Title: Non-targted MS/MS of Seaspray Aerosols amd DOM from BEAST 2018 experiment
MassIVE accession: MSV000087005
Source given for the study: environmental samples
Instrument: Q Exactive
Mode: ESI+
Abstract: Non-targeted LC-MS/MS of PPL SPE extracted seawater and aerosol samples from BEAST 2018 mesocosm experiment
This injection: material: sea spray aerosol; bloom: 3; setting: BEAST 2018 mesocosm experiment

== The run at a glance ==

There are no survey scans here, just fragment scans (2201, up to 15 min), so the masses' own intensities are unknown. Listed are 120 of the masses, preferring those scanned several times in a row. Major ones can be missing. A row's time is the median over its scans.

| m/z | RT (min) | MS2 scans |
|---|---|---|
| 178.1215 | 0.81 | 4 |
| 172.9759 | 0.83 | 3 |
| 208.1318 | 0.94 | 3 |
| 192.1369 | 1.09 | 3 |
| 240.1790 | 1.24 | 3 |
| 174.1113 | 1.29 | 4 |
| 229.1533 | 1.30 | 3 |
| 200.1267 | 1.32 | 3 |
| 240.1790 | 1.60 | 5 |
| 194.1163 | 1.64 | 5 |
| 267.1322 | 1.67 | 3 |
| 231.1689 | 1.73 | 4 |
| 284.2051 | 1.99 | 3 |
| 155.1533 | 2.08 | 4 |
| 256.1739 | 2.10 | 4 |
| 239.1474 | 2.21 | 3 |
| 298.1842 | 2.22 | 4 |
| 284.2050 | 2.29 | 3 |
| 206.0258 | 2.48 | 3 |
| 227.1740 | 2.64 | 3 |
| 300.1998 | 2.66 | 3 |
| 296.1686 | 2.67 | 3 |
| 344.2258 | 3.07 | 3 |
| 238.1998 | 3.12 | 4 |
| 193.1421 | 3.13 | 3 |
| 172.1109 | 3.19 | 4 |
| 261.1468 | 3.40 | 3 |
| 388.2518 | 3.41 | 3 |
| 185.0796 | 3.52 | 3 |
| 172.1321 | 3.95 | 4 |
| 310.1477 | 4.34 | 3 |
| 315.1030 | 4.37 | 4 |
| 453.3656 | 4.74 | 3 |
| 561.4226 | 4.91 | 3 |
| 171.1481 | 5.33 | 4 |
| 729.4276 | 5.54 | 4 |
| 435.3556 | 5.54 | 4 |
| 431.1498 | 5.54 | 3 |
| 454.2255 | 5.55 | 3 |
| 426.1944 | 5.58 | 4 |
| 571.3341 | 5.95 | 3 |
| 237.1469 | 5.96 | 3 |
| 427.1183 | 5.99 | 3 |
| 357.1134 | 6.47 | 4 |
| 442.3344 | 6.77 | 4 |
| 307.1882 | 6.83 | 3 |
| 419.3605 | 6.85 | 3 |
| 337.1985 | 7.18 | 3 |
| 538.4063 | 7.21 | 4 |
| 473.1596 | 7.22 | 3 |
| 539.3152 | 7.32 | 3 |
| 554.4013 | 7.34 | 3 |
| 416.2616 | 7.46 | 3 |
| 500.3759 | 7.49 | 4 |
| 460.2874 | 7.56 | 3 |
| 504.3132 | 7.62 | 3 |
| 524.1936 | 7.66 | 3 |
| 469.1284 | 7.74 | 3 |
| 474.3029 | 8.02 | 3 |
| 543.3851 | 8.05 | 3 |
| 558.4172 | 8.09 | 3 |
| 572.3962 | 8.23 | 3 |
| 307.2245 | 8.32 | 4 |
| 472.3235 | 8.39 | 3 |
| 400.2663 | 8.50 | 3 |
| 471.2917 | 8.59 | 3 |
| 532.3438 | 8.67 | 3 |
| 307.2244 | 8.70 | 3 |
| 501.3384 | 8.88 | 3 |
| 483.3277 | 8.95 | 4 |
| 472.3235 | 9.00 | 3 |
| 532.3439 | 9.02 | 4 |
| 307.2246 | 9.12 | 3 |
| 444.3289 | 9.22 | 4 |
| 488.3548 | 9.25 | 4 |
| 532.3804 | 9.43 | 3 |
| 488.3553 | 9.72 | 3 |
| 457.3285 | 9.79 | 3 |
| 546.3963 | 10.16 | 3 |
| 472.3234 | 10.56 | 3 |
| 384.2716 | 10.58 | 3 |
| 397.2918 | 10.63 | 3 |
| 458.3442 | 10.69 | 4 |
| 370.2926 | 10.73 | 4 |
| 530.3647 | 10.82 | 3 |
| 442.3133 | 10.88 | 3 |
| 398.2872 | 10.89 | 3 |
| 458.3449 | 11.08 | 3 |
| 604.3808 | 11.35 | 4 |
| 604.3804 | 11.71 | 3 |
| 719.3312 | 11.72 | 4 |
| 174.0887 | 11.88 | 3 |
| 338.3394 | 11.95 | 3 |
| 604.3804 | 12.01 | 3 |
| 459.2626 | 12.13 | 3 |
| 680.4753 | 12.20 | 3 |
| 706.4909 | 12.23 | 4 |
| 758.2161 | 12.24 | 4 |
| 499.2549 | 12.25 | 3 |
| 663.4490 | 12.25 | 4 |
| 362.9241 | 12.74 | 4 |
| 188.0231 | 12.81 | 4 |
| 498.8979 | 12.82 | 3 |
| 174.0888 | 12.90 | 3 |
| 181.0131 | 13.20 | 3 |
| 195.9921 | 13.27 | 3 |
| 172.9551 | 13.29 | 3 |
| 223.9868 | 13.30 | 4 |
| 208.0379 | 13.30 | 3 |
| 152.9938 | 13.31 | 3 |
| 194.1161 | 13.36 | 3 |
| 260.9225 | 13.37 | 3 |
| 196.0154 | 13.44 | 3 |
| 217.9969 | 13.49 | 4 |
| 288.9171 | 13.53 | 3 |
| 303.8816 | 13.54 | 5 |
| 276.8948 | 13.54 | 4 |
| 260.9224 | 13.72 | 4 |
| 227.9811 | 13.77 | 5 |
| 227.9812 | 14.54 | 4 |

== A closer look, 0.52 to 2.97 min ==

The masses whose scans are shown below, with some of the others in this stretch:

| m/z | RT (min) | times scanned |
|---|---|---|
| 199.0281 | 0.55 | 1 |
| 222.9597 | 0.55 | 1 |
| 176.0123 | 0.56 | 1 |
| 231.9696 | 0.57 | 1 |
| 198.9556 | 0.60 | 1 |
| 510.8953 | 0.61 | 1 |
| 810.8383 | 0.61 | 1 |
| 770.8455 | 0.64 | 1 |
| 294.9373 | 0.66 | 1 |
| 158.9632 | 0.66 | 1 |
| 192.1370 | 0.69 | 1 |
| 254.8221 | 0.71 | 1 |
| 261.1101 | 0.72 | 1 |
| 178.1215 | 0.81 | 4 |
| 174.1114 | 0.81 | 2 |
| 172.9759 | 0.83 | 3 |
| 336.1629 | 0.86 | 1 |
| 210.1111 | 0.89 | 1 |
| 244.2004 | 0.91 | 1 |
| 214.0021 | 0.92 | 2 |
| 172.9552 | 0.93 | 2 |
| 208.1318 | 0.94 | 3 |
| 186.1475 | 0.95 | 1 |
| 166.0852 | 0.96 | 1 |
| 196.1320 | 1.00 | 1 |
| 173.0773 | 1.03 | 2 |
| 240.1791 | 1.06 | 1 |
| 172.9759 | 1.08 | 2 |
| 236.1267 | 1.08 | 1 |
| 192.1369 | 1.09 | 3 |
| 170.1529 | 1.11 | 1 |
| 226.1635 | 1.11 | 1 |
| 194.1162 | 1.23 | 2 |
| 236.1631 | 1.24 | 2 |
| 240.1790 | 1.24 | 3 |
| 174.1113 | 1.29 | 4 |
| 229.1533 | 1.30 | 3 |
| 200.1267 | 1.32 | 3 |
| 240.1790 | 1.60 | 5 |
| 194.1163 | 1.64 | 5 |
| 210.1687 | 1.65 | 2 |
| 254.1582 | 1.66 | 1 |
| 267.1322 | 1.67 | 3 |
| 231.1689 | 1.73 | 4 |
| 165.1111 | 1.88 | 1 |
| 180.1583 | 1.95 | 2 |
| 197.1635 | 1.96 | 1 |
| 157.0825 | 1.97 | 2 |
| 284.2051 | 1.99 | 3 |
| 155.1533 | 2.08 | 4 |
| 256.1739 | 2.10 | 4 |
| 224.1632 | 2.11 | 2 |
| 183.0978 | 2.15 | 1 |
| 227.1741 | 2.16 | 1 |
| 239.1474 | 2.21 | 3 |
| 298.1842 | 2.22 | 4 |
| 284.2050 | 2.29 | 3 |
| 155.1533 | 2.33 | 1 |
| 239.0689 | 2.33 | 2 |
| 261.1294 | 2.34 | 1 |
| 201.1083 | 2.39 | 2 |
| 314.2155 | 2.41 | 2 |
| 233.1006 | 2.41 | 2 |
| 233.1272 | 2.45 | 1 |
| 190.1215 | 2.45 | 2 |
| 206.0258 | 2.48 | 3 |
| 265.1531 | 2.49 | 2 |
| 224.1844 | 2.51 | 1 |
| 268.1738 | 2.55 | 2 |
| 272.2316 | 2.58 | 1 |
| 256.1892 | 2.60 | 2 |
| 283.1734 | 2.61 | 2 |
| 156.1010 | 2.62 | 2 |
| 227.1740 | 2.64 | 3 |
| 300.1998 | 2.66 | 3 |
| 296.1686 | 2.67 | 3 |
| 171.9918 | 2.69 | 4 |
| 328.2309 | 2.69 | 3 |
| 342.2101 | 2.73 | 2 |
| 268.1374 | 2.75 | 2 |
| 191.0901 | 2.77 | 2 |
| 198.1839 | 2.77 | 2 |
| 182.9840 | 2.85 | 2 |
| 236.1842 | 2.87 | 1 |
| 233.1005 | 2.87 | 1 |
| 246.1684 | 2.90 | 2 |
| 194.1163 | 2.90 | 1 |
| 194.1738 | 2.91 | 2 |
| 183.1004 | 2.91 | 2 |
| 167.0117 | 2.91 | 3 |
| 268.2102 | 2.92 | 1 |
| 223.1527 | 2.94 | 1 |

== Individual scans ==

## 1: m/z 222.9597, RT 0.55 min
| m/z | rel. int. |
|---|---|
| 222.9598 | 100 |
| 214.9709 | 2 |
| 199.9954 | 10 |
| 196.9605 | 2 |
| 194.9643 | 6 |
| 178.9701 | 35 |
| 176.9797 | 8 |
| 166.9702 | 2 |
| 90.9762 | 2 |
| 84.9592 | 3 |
Reads as inorganic or metal-containing ion.

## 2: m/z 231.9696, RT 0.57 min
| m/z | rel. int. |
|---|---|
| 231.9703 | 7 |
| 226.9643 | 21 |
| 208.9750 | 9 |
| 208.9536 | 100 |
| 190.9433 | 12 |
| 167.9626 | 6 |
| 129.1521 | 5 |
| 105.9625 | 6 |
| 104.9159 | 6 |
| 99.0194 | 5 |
Reads as inorganic or metal-containing ion.

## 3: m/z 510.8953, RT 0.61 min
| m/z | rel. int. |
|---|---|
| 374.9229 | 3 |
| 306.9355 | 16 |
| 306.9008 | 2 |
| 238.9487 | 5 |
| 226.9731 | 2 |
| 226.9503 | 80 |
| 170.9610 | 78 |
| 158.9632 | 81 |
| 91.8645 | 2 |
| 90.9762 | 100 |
Reads as inorganic or metal-containing ion.

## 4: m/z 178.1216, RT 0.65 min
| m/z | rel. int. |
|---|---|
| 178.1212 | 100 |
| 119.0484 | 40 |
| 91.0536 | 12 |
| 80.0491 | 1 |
Ion formula C11H16NO+; adduct and structure open.
Peak assignments:
  m/z 91.0536 C7H7+ (loss of C4H9NO)
  m/z 119.0484 C8H7O+ (loss of C3H9N)
  m/z 178.1212 C11H16NO+ precursor

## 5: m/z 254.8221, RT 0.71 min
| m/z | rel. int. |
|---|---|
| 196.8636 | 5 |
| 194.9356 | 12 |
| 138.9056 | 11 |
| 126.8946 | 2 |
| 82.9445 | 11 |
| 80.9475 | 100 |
Reads as inorganic or metal-containing ion.

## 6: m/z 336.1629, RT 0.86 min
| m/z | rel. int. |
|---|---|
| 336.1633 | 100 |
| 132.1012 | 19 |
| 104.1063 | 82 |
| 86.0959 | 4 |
The ion is best explained as C14H26NO8+.

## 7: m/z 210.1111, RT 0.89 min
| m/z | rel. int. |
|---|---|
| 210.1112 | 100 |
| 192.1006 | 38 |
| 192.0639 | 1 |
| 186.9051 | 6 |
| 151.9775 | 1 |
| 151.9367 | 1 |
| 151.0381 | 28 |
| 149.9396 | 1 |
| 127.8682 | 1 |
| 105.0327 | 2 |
Ion formula C11H16NO3+; adduct and structure open.
Peak assignments:
  m/z 105.0327 C7H5O+ (loss of C4H11NO2)
  m/z 151.0381 C8H7O3+ (loss of C3H9N)
  m/z 192.1006 C11H14NO2+ (loss of H2O)
  m/z 210.1112 C11H16NO3+ precursor

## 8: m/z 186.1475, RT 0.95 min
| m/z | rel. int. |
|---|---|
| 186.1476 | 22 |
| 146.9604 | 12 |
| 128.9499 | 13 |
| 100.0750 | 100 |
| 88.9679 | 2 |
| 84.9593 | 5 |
C10H20NO2+; most likely C10H19NO2 as [M+H]+. No structure assigned.
Peak assignments:
  m/z 100.0750 C5H10NO+ (loss of C5H10O)
  m/z 186.1476 C10H20NO2+ precursor

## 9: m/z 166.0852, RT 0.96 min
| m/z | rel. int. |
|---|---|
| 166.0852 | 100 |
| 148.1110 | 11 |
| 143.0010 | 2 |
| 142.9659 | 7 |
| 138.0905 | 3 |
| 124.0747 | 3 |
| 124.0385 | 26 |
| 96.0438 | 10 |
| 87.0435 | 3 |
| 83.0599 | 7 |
Ion formula C9H12NO2+; adduct and structure open.
Peak assignments:
  m/z 87.0435 C4H7O2+ (loss of C5H5N)
  m/z 96.0438 C5H6NO+ (loss of C4H6O)
  m/z 124.0385 C6H6NO2+ (loss of C3H6)
  m/z 124.0747 C7H10NO+ (loss of C2H2O)
  m/z 138.0905 C8H12NO+ (loss of CO)
  m/z 166.0852 C9H12NO2+ precursor

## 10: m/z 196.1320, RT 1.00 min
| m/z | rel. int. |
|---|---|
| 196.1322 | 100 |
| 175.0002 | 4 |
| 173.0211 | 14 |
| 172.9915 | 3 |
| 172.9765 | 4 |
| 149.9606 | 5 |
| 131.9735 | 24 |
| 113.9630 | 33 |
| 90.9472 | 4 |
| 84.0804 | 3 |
Tentative composition C11H18NO2+.

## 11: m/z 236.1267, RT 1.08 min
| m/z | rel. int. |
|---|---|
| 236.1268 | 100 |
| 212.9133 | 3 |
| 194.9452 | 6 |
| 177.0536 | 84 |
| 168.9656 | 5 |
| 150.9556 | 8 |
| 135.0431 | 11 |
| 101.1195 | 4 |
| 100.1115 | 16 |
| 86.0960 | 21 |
Tentative composition C13H18NO3+.
Peak assignments:
  m/z 86.0960 C5H12N+ (loss of C8H6O3)
  m/z 100.1115 C6H14N+ (loss of C7H4O3)
  m/z 135.0431 C8H7O2+ (loss of C5H11NO)
  m/z 177.0536 C10H9O3+ (loss of C3H9N)
  m/z 236.1268 C13H18NO3+ precursor

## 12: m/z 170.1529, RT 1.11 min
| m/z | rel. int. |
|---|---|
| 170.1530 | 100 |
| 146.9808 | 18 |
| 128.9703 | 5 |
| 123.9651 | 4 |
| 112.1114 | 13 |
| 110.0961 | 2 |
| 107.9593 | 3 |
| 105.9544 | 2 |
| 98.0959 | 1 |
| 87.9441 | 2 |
Tentative composition C10H20NO+.

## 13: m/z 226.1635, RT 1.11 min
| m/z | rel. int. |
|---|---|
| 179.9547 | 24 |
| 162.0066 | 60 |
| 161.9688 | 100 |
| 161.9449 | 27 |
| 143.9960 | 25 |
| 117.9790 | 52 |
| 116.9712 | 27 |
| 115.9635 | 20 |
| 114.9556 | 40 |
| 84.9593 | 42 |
Tentative composition C9H24NO5+. This spectrum alone may not be enough to confirm it. Much of the strong signal is not assigned to this ion.

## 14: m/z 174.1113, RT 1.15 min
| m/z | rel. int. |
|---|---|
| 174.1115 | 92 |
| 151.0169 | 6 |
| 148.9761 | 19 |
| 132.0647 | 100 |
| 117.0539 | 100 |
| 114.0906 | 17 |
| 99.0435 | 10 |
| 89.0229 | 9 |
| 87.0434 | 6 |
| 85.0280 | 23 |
C8H16NO3+; most likely C8H15NO3 as [M+H]+. No structure assigned.
Peak assignments:
  m/z 85.0280 C4H5O2+ (loss of C4H11NO)
  m/z 87.0434 C4H7O2+ (loss of C4H9NO)
  m/z 89.0229 C3H5O3+ (loss of C5H11N)
  m/z 99.0435 C5H7O2+ (loss of C3H9NO)
  m/z 114.0906 C6H12NO+ (loss of C2H4O2)
  m/z 117.0539 C5H9O3+ (loss of C3H7N)
  m/z 132.0647 C5H10NO3+ (loss of C3H6)
  m/z 174.1115 C8H16NO3+ precursor

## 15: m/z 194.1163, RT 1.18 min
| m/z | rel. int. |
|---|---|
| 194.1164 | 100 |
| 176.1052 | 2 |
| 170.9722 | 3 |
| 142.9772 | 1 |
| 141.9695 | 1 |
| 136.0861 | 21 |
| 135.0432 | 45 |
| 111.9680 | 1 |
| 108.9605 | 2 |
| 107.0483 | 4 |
Ion formula C11H16NO2+; adduct and structure open. A better scan would help confirm this.
Peak assignments:
  m/z 107.0483 C7H7O+ (loss of C4H9NO)
  m/z 135.0432 C8H7O2+ (loss of C3H9N)
  m/z 194.1164 C11H16NO2+ precursor

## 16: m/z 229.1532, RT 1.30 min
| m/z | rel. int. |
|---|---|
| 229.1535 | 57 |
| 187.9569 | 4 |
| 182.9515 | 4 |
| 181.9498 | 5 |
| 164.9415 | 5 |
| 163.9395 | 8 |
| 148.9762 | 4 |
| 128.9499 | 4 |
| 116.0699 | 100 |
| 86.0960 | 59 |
C11H21N2O3+; most likely C11H20N2O3 as [M+H]+. No structure assigned.
Peak assignments:
  m/z 86.0960 C5H12N+ (loss of C6H9NO3)
  m/z 116.0699 C5H10NO2+ (loss of C6H11NO)
  m/z 229.1535 C11H21N2O3+ precursor
Structure candidates for C11H20N2O3 [M+H]+, most likely first:
  Leucylproline, CC(C)CC(N)C(=O)N1CCCC1C(=O)O (0.35)
  H-Ile-Pro-OH, CCC(C)C(N)C(=O)N1CCCC1C(=O)O (0.15)
  not listed (0.50)

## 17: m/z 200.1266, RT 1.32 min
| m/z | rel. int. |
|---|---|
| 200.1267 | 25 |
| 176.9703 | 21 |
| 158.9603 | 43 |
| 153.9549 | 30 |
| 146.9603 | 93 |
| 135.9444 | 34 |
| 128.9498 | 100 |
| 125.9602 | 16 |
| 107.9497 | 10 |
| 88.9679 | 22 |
Reads as inorganic or metal-containing ion.

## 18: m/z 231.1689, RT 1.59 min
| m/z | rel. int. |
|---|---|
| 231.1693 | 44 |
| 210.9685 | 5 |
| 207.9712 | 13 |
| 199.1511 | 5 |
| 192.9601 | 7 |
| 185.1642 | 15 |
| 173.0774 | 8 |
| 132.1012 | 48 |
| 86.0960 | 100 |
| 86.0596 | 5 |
C11H23N2O3+; most likely C11H22N2O3 as [M+H]+. No structure assigned.
Peak assignments:
  m/z 86.0596 C4H8NO+ (loss of C7H15NO2)
  m/z 86.0960 C5H12N+ (loss of C6H11NO3)
  m/z 132.1012 C6H14NO2+ (loss of C5H9NO)
  m/z 185.1642 C10H21N2O+ (loss of CH2O2)
  m/z 231.1693 C11H23N2O3+ precursor

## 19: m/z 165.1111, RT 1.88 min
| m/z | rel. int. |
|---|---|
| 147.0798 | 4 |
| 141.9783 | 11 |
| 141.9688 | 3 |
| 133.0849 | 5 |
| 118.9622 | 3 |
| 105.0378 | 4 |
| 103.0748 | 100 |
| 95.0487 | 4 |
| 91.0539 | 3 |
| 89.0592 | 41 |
[M+H]+ of C7H16O4, probably Triethylene glycol monomethyl ether, COCCOCCOCCO. Class: Organooxygen compounds.
Peak assignments:
  m/z 89.0592 C4H9O2+ (loss of C3H8O2)
  m/z 95.0487 C6H7O+
  m/z 103.0748 C5H11O2+ (piece *CCOCCOC)
  m/z 133.0849 C6H13O3+ (loss of CH4O)
Structure candidates for C7H16O4 [M+H]+, most likely first:
  Triethylene glycol monomethyl ether, COCCOCCOCCO (0.72)
  1-[1-(1-methoxyethoxy)ethoxy]ethanol, COC(C)OC(C)OC(C)O (0.04)
  not listed (0.24)

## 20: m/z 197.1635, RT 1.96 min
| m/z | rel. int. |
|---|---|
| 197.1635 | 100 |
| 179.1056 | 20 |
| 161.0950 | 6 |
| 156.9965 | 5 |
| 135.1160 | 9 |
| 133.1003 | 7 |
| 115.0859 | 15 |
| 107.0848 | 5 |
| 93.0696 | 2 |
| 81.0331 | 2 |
Tentative composition C11H21N2O+.
Peak assignments:
  m/z 81.0331 C5H5O+ (loss of C6H16N2)
  m/z 93.0696 C7H9+ (loss of C4H12N2O)
  m/z 107.0848 C8H11+ (loss of C3H10N2O)
  m/z 115.0859 C5H11N2O+ (loss of C6H10)
  m/z 133.1003 C10H13+
  m/z 135.1160 C10H15+ (loss of CH6N2O)
  m/z 197.1635 C11H21N2O+ precursor

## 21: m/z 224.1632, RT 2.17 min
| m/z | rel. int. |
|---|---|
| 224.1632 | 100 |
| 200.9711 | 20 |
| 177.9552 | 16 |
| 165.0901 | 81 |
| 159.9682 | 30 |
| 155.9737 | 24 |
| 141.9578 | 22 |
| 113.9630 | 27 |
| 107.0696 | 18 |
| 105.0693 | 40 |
Ion formula C13H22NO2+; adduct and structure open.

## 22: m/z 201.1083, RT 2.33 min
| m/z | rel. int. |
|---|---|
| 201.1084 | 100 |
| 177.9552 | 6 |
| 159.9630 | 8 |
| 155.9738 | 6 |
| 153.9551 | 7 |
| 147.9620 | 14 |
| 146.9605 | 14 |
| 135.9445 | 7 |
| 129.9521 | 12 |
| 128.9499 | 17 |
Formula: undetermined. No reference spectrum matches.

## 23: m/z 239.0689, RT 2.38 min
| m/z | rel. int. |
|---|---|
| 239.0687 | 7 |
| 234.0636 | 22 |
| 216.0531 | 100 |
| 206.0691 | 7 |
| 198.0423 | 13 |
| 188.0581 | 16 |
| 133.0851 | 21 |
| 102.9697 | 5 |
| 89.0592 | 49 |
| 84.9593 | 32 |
Probably not a sample metabolite as such: calcium adduct ion, CaC9H15N2O3+.

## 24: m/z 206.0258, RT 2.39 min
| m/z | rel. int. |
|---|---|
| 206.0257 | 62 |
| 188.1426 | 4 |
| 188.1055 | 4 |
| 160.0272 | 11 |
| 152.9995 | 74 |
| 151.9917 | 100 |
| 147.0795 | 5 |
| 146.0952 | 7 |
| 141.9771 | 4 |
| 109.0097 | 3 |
Candidate ion formulas, none certain: C10H8NO2S+ 0.88. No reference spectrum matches.

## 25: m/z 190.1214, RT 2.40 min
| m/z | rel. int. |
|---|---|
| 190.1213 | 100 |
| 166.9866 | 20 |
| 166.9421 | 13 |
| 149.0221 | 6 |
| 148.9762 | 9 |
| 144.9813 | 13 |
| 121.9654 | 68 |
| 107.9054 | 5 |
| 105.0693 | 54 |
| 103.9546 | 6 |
Ion formula C12H16NO+; adduct and structure open.

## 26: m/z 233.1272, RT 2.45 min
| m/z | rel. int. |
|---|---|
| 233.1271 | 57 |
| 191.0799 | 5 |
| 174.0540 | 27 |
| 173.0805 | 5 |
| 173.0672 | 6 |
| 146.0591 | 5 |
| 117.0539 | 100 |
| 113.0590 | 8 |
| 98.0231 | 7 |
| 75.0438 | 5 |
Losses from the precursor: C3H9N to 174.0540. Low-mass fragments fit 113.0590 C6H9O2+, 98.0231 C4H4NO2+, 75.0438 C3H7O2+. Formula: undetermined. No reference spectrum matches.

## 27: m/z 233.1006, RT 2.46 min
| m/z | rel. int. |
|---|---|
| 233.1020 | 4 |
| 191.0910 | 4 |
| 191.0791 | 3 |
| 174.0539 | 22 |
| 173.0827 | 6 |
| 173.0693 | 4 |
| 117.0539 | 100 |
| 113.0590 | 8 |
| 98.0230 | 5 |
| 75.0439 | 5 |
Possibly a dimer of the ion at 117.0539. Low-mass fragments fit 117.0539 C5H9O3+, 113.0590 C6H9O2+, 98.0230 C4H4NO2+, 75.0439 C3H7O2+. Candidate ion formulas, none certain: C10H17O6+ 0.42. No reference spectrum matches.

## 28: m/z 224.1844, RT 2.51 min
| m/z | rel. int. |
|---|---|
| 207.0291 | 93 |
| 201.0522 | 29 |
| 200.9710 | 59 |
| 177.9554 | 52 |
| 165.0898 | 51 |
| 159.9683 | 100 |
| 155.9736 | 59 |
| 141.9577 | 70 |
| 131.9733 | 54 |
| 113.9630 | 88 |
Tentative composition C10H26NO4+. This spectrum alone may not be enough to confirm it. Much of the strong signal is not assigned to this ion.

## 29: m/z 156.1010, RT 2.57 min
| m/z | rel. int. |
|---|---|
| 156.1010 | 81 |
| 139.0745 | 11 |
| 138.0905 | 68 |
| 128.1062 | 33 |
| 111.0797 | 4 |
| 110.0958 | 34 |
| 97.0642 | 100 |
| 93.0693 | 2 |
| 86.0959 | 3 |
[M+H]+ of C8H13NO2; best candidate, uncertain: Bemegride, CCC1(C)CC(=O)NC(=O)C1.
Peak assignments:
  m/z 97.0642 C6H9O+ (loss of C2H5NO)
  m/z 110.0958 C7H12N+ (loss of CH2O2)
  m/z 128.1062 C7H14NO+ (loss of CO)
  m/z 138.0905 C8H12NO+ (loss of H2O)
  m/z 139.0745 C8H11O2+ (loss of NH3)
  m/z 156.1010 C8H14NO2+ precursor
Structure candidates for C8H13NO2 [M+H]+, most likely first:
  Bemegride, CCC1(C)CC(=O)NC(=O)C1 (0.59)
  4-propan-2-ylpiperidine-2,6-dione, CC(C)C1CC(=O)NC(=O)C1 (0.07)
  3-ethyl-4-methylpiperidine-2,6-dione, CCC1C(=O)NC(=O)CC1C (0.04)
  4,4-dimethylazepane-2,7-dione, CC1(C)CCC(=O)NC(=O)C1 (0.03)
  not listed (0.27)

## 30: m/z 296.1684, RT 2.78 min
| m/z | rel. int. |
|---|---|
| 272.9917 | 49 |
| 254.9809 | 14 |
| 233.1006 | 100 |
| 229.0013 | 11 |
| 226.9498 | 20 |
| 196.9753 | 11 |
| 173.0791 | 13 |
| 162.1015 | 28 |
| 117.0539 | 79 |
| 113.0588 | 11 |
C12H26NO7+; most likely C12H22O7 as [M+NH4]+. No structure assigned.
Peak assignments:
  m/z 113.0588 C6H9O2+
  m/z 117.0539 C5H9O3+ (loss of C7H17NO4)
  m/z 233.1006 C10H17O6+

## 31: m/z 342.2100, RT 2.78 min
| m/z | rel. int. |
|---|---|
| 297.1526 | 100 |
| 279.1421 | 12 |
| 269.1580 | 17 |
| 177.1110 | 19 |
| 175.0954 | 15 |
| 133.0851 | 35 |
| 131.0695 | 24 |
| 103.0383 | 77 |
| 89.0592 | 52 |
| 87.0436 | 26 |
Tentatively CCOC(=O)COCCOCCOCCOCCOCCO or a related isomer (C14H28O8, [M+NH4]+).
Peak assignments:
  m/z 87.0436 C4H7O2+
  m/z 89.0592 C4H9O2+
  m/z 103.0383 C4H7O3+
  m/z 131.0695 C6H11O3+
  m/z 133.0851 C6H13O3+
  m/z 175.0954 C8H15O4+
  m/z 177.1110 C8H17O4+ (loss of C6H15NO4)
  m/z 269.1580 C11H25O7+ (loss of C3H7NO)
  m/z 279.1421 C12H23O7+
  m/z 297.1526 C12H25O8+ (loss of C2H7N)
Structure candidates for C14H28O8 [M+NH4]+, most likely first:
  CCOC(=O)COCCOCCOCCOCCOCCO (0.42)
  not listed (0.58)

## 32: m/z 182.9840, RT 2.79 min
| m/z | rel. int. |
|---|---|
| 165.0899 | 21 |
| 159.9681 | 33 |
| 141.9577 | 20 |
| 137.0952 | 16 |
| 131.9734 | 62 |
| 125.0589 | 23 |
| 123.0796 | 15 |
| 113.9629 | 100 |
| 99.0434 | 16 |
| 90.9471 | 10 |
Probably not a sample metabolite as such: iron adduct ion, FeC5H7N2O2+.

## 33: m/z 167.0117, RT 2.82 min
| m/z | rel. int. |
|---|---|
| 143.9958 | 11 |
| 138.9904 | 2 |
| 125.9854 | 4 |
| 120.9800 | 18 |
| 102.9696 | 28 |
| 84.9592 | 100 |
Reads as inorganic or metal-containing ion.

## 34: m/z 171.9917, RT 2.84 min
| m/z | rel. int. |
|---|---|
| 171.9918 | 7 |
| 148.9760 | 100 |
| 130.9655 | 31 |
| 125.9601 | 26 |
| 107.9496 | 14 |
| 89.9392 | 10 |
Reads as inorganic or metal-containing ion.

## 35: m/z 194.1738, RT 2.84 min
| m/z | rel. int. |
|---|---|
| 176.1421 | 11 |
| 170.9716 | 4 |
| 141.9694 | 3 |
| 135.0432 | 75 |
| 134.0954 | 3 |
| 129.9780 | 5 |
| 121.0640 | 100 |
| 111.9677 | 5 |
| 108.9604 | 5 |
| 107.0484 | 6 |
Formula: undetermined. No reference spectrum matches.

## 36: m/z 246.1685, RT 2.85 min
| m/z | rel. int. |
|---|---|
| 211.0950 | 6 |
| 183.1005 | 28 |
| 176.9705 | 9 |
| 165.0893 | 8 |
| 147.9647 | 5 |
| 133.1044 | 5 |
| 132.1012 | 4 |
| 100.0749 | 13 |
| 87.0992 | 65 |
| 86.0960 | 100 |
Tentative composition C12H24NO4+.
Peak assignments:
  m/z 86.0960 C5H12N+ (loss of C7H12O4)
  m/z 100.0749 C5H10NO+ (loss of C7H14O3)
  m/z 132.1012 C6H14NO2+ (loss of C6H10O2)
  m/z 165.0893 C10H13O2+
  m/z 183.1005 C10H15O3+

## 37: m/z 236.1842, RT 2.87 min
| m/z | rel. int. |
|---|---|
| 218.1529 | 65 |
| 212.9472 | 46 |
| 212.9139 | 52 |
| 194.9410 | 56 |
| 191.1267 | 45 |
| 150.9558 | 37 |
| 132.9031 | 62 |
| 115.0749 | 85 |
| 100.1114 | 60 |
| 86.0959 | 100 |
Tentative composition C11H26NO4+.

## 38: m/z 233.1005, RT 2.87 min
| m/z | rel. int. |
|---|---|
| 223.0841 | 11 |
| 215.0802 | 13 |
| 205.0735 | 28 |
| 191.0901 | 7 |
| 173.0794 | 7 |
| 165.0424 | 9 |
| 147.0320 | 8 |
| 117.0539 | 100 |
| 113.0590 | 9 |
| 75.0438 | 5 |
Ion formula C10H17O6+; adduct and structure open. May be an in-source fragment.
Peak assignments:
  m/z 75.0438 C3H7O2+ (loss of C7H10O4)
  m/z 113.0590 C6H9O2+ (loss of C4H8O4)
  m/z 117.0539 C5H9O3+ (loss of C5H8O3)
  m/z 173.0794 C8H13O4+ (loss of C2H4O2)
  m/z 191.0901 C8H15O5+ (loss of C2H2O)

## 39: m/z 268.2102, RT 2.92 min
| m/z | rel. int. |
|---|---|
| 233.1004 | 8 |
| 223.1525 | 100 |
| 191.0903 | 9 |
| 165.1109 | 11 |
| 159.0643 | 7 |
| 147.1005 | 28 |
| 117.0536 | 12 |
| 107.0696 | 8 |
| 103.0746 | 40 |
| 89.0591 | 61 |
C12H30NO5+; most likely C12H26O5 as [M+NH4]+. No structure assigned.
Peak assignments:
  m/z 89.0591 C4H9O2+
  m/z 103.0746 C5H11O2+
  m/z 107.0696 C4H11O3+ (loss of C8H19NO2)
  m/z 117.0536 C5H9O3+
  m/z 147.1005 C7H15O3+
  m/z 165.1109 C7H17O4+ (loss of C5H13NO)
  m/z 223.1525 C10H23O5+ (loss of C2H7N)

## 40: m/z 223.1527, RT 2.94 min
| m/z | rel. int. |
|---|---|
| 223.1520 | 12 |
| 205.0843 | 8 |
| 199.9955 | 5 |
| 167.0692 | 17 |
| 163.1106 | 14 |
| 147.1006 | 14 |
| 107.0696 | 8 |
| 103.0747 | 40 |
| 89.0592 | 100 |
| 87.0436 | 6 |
C10H23O5+; most likely C10H22O5 as [M+H]+. No structure assigned.
Peak assignments:
  m/z 87.0436 C4H7O2+
  m/z 89.0592 C4H9O2+ (loss of C6H14O3)
  m/z 103.0747 C5H11O2+ (loss of C5H12O3)
  m/z 107.0696 C4H11O3+ (loss of C6H12O2)
  m/z 147.1006 C7H15O3+ (loss of C3H8O2)
  m/z 223.1520 C10H23O5+ precursor
Structure candidates for C10H22O5 [M+H]+, most likely first:
  CC(O)COC(C)COCCOCCO (in silico) (0.16)
  2-[2-[2-(2-hydroxyethoxy)ethoxy]propoxy]propan-1-ol, CC(CO)OCC(C)OCCOCCO (0.08)
  CC(CO)OC(C)COCCOCCO (in silico) (0.03)
  not listed (0.73)

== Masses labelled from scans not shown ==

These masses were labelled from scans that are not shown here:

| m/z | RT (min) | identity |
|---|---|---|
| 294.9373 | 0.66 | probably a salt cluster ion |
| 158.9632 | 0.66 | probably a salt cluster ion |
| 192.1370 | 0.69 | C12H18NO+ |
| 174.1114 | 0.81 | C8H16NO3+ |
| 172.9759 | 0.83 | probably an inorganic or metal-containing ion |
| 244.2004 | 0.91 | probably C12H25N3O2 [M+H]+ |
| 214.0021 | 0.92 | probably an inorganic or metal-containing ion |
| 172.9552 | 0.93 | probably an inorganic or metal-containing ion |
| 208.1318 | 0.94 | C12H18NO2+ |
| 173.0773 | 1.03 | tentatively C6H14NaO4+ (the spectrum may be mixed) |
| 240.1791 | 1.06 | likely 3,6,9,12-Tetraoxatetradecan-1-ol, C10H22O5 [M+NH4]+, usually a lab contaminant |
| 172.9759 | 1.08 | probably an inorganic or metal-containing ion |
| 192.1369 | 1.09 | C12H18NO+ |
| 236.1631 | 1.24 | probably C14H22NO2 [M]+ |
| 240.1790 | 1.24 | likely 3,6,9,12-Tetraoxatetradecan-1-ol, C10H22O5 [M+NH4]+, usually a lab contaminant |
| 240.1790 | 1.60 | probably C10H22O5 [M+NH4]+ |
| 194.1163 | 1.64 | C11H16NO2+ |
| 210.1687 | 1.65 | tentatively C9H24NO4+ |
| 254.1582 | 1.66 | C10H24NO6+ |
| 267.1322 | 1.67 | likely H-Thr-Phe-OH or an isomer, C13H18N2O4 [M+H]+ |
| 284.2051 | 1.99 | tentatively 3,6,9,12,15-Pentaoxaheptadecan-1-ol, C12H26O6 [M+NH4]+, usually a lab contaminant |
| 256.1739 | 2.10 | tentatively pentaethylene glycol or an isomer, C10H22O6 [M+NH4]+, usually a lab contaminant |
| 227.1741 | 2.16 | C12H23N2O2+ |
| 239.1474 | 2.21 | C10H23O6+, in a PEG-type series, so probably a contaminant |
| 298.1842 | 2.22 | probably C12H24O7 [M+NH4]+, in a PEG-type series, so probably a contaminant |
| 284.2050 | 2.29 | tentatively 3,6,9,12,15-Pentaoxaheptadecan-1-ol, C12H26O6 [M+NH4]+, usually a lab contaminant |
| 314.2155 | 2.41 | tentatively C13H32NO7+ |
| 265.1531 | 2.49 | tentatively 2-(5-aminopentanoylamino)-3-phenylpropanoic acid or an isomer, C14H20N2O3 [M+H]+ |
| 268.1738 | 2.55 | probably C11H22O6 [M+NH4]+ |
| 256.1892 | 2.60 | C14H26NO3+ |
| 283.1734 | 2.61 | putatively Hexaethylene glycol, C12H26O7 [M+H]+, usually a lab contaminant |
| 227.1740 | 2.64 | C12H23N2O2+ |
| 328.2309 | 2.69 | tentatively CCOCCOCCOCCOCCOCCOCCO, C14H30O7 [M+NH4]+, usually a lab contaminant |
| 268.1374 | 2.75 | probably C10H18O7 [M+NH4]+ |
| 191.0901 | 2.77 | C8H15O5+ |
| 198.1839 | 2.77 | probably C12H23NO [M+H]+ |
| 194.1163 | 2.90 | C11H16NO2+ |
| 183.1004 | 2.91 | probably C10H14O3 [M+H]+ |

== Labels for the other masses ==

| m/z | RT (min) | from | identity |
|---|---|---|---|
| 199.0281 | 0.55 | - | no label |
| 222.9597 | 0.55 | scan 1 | probably an inorganic or metal-containing ion |
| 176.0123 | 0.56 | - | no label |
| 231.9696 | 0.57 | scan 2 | probably an inorganic or metal-containing ion |
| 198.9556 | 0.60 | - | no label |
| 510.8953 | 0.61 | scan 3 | probably an inorganic or metal-containing ion |
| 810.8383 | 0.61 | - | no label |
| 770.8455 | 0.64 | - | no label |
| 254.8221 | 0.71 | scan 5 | probably an inorganic or metal-containing ion |
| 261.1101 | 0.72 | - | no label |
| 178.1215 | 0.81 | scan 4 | C11H16NO+ |
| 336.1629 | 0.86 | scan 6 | C14H26NO8+ |
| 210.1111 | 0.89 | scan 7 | C11H16NO3+ |
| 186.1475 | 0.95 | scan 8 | probably C10H19NO2 [M+H]+ |
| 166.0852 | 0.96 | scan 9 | C9H12NO2+ |
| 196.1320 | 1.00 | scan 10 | tentatively C11H18NO2+ |
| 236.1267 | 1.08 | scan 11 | tentatively C13H18NO3+ |
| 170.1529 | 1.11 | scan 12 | tentatively C10H20NO+ |
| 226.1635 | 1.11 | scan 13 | tentatively C9H24NO5+ (the spectrum may be mixed) |
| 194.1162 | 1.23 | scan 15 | probably C11H16NO2+ |
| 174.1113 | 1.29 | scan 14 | probably C8H15NO3 [M+H]+ |
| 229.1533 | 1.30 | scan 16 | probably C11H20N2O3 [M+H]+ |
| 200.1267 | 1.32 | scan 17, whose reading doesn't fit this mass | no label |
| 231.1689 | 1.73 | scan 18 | probably C11H22N2O3 [M+H]+ |
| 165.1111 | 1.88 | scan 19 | likely Triethylene glycol monomethyl ether, C7H16O4 [M+H]+, usually a lab contaminant |
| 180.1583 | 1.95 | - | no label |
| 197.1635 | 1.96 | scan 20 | tentatively C11H21N2O+ |
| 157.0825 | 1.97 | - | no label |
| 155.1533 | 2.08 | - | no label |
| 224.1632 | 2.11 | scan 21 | probably C13H22NO2+ |
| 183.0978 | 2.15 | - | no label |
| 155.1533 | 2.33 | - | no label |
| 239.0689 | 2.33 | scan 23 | probably a calcium adduct ion |
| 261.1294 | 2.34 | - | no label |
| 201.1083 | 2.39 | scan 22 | no label |
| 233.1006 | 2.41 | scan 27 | no label |
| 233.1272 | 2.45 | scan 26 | no label |
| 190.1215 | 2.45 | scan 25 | probably C12H16NO+ |
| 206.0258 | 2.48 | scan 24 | no label |
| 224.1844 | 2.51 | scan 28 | tentatively C10H26NO4+ (the spectrum may be mixed) |
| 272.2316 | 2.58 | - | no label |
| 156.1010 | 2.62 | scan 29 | tentatively Bemegride, C8H13NO2 [M+H]+ |
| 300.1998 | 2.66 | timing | probably [M+NH4]+ of the molecule that gives 283.1734 (putatively Hexaethylene glycol), usually a lab contaminant |
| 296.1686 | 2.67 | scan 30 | probably C12H22O7 [M+NH4]+ |
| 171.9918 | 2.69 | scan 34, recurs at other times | probably an inorganic or metal-containing ion (perhaps background, or a peak's tail) |
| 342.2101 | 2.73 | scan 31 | tentatively CCOC(=O)COCCOCCOCCOCCOCCO or an isomer, C14H28O8 [M+NH4]+, usually a lab contaminant |
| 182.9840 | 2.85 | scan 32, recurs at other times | probably an iron adduct ion (perhaps background, or a peak's tail) |
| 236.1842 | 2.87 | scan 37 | tentatively C11H26NO4+ |
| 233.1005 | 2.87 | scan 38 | probably C10H17O6+ |
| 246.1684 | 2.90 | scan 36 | tentatively C12H24NO4+ |
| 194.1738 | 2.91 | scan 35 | no label |
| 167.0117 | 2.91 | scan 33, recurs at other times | probably an inorganic or metal-containing ion (perhaps background, or a peak's tail) |
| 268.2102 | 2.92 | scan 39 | probably C12H26O5 [M+NH4]+ |
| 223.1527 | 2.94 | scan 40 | probably C10H22O5 [M+H]+ |

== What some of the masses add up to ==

- At 2.61 min, 2 masses probably come from one molecule, putatively Hexaethylene glycol (C12H26O7), usually a lab contaminant: 283.1734 [M+H]+ and 300.1998 [M+NH4]+.